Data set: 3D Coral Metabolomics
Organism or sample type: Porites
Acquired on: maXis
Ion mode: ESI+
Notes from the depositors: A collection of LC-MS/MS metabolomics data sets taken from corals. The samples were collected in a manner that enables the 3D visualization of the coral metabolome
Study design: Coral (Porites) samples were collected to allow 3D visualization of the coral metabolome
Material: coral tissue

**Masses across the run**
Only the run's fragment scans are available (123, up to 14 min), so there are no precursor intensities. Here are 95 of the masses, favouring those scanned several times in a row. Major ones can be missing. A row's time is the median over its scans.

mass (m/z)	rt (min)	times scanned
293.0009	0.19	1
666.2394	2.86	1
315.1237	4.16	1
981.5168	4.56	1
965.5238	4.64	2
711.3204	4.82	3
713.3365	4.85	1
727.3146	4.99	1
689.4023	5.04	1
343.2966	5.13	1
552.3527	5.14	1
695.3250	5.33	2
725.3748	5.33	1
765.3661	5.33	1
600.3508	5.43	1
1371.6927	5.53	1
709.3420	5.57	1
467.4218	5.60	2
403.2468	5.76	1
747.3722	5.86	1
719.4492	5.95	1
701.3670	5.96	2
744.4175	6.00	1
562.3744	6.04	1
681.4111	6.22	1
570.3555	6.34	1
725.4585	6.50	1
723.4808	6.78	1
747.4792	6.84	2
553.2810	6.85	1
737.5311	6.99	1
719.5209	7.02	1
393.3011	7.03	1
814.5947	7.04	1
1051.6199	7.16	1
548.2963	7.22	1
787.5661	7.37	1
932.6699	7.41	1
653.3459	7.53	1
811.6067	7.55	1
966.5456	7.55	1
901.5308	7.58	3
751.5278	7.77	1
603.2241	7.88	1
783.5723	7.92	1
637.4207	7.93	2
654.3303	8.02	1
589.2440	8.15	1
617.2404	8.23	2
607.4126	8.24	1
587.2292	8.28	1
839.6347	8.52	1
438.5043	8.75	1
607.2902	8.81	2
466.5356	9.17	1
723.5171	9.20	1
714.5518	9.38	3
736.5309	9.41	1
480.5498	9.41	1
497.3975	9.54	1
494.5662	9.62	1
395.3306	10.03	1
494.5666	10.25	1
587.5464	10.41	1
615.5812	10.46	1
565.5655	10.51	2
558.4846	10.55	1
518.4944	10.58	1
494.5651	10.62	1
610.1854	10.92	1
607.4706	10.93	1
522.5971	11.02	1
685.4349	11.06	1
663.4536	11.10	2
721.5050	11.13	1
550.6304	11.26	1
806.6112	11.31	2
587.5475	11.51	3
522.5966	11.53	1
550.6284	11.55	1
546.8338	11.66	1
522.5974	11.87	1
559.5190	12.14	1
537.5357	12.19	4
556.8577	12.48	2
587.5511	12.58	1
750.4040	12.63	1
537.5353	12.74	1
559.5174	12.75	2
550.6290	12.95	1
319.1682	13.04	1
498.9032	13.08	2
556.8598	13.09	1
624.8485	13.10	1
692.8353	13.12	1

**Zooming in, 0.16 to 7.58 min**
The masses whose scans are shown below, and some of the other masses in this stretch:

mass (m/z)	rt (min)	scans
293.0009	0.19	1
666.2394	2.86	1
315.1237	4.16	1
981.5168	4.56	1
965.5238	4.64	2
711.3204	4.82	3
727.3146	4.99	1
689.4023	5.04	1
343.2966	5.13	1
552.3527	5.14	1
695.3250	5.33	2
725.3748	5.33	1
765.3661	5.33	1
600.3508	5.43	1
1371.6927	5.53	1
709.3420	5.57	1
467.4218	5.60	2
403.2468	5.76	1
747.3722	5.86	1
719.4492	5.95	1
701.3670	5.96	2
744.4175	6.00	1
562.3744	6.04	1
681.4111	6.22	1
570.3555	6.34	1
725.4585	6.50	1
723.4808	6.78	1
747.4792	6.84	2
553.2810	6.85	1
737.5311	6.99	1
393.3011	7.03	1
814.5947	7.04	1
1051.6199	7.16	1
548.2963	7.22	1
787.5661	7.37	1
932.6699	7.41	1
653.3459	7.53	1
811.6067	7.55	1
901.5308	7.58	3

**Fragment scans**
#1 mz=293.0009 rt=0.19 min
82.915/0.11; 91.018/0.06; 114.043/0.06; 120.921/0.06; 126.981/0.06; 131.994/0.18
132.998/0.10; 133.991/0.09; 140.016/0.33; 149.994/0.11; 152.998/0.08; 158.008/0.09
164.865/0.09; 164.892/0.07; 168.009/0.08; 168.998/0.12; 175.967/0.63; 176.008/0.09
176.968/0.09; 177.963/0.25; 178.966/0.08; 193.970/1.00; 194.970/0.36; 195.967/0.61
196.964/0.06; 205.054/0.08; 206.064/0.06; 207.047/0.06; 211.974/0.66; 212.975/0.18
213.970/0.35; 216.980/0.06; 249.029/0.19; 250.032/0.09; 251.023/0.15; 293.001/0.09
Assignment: Likely inorganic or metal-containing ion.

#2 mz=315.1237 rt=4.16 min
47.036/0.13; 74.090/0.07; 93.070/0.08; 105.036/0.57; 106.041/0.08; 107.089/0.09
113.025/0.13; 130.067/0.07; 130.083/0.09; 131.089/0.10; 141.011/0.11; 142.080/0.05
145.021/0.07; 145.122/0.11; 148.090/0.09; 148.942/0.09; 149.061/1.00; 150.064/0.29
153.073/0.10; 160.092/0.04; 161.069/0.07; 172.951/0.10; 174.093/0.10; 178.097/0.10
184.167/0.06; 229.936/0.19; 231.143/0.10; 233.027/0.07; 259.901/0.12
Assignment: [M+H]+ of C18H18O5; best candidate, uncertain: Diethylene glycol dibenzoate, O=C(OCCOCCOC(=O)c1ccccc1)c1ccccc1. Much of the strong signal is not assigned to this ion.

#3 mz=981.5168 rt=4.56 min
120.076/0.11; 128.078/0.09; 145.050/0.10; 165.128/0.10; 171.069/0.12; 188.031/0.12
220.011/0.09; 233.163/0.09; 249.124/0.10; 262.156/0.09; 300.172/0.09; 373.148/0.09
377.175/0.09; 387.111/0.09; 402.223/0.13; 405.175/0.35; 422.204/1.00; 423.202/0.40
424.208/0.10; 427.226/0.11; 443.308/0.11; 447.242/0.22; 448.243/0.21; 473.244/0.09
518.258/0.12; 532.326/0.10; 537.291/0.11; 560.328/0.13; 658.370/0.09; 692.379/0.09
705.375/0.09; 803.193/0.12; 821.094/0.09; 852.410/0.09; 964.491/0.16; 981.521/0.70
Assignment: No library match. Formula: undetermined. Precursor loses NH3 to 964.491. Fragments with one fitting formula: 165.128 C11H17O+.

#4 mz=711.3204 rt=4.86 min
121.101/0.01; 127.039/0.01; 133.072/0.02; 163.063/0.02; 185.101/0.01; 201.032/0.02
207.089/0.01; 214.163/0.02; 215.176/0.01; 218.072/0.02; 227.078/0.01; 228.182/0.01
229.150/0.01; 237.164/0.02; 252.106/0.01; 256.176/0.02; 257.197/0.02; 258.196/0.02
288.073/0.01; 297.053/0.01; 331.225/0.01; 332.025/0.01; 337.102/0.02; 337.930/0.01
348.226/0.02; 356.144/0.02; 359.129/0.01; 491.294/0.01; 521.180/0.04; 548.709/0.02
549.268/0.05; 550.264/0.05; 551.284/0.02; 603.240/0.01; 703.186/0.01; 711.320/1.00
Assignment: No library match. Formula: undetermined. Precursor loses C6H10O5 to 549.268. Fragments with one fitting formula: 121.101 C9H13+.

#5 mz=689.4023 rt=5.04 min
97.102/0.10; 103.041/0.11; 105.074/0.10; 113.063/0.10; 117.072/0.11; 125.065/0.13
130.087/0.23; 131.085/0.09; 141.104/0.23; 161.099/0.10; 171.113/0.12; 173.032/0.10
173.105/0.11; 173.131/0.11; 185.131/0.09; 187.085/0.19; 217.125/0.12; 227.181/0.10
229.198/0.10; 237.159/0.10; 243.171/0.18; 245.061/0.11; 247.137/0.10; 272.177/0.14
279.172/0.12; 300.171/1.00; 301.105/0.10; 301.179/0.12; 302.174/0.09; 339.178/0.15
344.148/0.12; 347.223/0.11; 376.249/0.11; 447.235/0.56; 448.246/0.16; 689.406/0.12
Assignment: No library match. Formula: undetermined. Fragments with one fitting formula: 130.087 C6H12NO2+, 97.102 C7H13+.

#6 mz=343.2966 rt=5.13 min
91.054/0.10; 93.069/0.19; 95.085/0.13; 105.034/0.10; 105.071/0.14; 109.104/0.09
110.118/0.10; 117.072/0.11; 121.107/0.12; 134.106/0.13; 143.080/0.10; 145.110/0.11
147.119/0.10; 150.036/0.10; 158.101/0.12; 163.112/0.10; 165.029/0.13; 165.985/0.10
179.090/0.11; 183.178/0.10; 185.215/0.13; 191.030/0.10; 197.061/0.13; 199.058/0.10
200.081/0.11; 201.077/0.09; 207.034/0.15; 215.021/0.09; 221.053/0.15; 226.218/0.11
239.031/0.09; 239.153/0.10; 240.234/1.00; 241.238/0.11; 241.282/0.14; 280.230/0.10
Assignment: Ion formula probably C19H39N2O3+. Likely class: Carboxylic acids and derivatives.

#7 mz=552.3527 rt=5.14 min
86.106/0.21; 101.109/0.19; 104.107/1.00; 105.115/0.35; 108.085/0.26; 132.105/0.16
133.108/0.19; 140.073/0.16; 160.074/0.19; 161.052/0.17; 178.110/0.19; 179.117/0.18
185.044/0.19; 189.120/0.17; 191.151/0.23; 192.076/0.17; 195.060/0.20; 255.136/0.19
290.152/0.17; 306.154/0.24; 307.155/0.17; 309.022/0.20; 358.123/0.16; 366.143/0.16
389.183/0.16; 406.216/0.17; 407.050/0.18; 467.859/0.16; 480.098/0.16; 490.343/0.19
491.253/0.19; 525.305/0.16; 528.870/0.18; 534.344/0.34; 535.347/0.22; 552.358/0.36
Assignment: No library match. Formula: undetermined. Precursor loses H2O to 534.344. Fragments with one fitting formula: 104.107 C5H14NO+. Possible markers: 104.107 (choline).

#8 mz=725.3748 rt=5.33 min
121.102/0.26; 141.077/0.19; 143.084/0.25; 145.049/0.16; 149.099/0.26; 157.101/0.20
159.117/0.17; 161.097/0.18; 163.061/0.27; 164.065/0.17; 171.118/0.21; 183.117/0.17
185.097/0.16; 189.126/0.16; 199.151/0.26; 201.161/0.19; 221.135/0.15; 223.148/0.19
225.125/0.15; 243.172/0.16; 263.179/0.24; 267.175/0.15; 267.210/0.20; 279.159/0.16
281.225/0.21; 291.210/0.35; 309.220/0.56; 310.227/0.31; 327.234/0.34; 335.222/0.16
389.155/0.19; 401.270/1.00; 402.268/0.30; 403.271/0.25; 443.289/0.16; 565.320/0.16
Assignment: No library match. Formula: undetermined. Precursor loses C12H20O10 to 401.270. Fragments with one fitting formula: 159.117 C12H15+, 157.101 C12H13+, 121.102 C9H13+.

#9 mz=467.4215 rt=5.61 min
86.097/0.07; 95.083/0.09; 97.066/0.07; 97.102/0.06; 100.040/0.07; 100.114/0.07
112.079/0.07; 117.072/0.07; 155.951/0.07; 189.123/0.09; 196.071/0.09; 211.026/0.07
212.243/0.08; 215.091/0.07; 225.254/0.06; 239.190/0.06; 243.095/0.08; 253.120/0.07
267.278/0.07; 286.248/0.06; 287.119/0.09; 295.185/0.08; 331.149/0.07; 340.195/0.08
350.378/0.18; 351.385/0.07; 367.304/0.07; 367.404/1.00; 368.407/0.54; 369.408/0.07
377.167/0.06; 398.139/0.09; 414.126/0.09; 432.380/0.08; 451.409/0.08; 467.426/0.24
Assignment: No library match. Formula: undetermined. Fragments with one fitting formula: 100.040 C4H6NO2+, 97.102 C7H13+, 86.097 C5H12N+.

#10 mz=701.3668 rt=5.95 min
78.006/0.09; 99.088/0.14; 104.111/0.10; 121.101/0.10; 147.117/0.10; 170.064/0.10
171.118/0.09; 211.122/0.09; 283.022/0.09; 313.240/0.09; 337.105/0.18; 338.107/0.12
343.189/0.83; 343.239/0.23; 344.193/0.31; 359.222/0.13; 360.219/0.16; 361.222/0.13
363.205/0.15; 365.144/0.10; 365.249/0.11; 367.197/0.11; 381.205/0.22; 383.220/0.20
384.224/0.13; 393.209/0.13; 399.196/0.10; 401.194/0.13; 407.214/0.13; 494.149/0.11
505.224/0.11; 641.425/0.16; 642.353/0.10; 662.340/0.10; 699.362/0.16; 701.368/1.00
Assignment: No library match. Formula: undetermined. Fragments with one fitting formula: 147.117 C11H15+, 121.101 C9H13+.

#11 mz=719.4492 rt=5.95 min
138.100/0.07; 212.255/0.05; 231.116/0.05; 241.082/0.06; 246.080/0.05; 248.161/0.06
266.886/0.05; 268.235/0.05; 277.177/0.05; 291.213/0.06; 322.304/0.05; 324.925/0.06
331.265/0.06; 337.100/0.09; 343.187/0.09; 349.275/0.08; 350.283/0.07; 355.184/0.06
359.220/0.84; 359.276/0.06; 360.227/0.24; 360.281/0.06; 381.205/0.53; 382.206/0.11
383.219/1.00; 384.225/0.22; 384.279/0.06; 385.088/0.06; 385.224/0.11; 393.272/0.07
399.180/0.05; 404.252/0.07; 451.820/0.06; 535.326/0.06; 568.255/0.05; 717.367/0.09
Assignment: Ion formula probably C42H64NaO8+.

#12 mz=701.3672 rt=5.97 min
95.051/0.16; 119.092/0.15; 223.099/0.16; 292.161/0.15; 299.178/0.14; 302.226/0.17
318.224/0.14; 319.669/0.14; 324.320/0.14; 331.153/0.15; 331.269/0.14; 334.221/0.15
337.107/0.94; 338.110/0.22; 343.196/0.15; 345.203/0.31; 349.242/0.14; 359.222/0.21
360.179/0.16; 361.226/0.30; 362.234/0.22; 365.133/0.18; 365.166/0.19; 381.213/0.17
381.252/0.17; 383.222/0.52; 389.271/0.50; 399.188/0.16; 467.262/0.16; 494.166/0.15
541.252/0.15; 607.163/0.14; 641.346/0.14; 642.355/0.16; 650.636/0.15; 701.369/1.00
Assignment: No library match. Ranked ion formulas (unconfirmed): C41H48F3N4O3+, score 0.50. Top candidate: [M+H]+ of C41H47F3N4O3. Precursor loses C2H4O2 to 641.346.

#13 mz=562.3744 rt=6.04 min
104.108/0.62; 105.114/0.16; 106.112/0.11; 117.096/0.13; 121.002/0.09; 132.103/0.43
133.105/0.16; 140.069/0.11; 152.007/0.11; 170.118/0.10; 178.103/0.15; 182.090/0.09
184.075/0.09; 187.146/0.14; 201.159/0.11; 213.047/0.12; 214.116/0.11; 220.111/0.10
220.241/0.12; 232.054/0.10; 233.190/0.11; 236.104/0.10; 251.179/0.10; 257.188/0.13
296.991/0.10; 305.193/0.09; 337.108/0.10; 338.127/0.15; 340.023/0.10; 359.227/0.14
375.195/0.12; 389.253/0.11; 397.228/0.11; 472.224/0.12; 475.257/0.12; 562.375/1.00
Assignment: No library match. Formula: undetermined. Fragments with one fitting formula: 170.118 C9H16NO2+, 132.103 C6H14NO2+, 104.108 C5H14NO+. Possible markers: 104.108 (choline).

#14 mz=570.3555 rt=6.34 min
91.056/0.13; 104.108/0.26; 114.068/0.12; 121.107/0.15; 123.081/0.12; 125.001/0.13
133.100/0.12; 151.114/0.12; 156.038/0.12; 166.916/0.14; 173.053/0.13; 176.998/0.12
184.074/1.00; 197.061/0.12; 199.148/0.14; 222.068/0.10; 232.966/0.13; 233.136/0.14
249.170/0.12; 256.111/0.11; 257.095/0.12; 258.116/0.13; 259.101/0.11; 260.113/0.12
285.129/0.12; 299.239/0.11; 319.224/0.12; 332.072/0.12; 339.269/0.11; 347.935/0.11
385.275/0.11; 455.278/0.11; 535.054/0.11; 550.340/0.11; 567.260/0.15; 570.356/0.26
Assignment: Fragments are those of a lysophosphatidylcholine. Mass fits LPC 22:5, C30H52NO7P, as [M+H]+.

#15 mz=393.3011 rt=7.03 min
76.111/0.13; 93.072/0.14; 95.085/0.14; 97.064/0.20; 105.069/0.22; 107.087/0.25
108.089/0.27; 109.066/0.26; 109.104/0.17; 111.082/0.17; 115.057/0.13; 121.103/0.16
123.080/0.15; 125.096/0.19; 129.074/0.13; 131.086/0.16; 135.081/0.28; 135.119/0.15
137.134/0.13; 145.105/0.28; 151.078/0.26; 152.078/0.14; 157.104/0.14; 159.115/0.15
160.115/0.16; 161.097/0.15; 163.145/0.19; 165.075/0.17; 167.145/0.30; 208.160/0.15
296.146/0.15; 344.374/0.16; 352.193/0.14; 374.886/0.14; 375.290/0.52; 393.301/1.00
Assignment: Fragment formulas: 375.290 C24H39O3+, 135.081 C9H11O+, 109.066 C7H9O+, 107.087 C8H11+. Ion formula probably C24H41O4+. Much of the strong signal is not assigned to this ion.

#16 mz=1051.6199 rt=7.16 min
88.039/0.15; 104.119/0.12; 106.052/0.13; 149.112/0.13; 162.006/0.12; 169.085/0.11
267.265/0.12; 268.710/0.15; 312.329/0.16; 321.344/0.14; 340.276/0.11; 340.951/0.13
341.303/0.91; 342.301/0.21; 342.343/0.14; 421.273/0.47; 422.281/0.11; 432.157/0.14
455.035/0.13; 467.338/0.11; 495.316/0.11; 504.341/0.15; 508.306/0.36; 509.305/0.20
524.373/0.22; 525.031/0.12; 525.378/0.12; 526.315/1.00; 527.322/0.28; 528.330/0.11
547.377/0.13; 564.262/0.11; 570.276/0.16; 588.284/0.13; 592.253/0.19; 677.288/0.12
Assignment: Ion formula probably C48H97N2O18P2+. This ion alone may not settle the call.

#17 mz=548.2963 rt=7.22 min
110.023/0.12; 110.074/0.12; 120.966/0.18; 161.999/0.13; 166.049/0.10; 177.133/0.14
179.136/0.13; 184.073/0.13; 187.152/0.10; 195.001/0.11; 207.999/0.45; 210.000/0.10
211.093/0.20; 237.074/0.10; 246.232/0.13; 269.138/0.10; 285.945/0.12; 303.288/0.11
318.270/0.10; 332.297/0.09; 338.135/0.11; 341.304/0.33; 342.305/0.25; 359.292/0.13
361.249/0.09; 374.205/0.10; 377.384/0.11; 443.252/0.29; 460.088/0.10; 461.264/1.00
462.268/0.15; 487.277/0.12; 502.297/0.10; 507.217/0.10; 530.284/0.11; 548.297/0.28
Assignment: Tentatively the lipid LPS 18:0 (C24H48NO9P, [M+Na]+).

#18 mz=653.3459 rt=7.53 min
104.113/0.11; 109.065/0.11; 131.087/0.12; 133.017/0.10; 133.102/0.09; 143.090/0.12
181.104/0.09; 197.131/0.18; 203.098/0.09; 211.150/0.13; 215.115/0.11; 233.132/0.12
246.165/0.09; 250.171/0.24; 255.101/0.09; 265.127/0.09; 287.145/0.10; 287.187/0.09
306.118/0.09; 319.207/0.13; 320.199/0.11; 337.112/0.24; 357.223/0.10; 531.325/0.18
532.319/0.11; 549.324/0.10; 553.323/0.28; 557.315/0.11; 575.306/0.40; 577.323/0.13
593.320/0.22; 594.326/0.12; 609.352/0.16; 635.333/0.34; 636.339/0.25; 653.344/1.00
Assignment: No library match. Formula: undetermined. Precursor loses H2O to 635.333. Fragments with one fitting formula: 133.102 C10H13+.

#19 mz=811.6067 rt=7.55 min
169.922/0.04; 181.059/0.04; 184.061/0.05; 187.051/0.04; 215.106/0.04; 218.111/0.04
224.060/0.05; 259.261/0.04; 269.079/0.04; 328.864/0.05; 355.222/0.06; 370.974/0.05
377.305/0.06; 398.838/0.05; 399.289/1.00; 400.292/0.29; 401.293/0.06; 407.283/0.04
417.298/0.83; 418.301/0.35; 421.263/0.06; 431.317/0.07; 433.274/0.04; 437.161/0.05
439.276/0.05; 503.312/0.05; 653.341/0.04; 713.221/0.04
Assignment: Peaks explained: 355.222 C21H32NaO3+, 259.261 C16H35O2+. Ion formula C48H84NaO8+; adduct and structure open.

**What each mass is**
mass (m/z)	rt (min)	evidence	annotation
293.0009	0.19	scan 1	probably an inorganic or metal-containing ion
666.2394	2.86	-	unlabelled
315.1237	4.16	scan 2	tentatively Diethylene glycol dibenzoate, C18H18O5 [M+H]+ (the spectrum may be mixed), usually a lab contaminant
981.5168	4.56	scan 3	unlabelled
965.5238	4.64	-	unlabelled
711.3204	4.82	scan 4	unlabelled
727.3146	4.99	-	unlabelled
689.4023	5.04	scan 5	unlabelled
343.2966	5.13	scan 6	tentatively C19H39N2O3+
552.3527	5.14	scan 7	unlabelled
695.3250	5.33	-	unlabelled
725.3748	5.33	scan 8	unlabelled
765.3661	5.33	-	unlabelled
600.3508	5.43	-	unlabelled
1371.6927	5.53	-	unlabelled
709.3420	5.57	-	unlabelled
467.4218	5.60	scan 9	unlabelled
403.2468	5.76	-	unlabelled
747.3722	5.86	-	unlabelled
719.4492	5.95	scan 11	tentatively C42H64NaO8+
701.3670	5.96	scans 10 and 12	unlabelled
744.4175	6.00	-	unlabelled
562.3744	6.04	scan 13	unlabelled
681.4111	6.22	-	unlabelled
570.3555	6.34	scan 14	LPC 22:5, C30H52NO7P [M+H]+
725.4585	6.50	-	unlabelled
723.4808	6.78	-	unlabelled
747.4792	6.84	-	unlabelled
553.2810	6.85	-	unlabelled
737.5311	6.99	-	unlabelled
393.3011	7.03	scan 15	tentatively C24H41O4+ (the spectrum may be mixed)
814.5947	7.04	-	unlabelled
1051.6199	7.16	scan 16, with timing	probably [2M+H]+ of the molecule that gives 548.2963 (tentatively LPS 18:0)
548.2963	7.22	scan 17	tentatively LPS 18:0, C24H48NO9P [M+Na]+
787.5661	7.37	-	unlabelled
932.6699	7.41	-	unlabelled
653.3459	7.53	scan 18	unlabelled
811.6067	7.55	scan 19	C48H84NaO8+
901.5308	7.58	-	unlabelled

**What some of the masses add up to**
- At 7.22 min, 2 masses probably come from one molecule, tentatively LPS 18:0 (C24H48NO9P): 548.2963 [M+Na]+ and 1051.6199 [2M+H]+.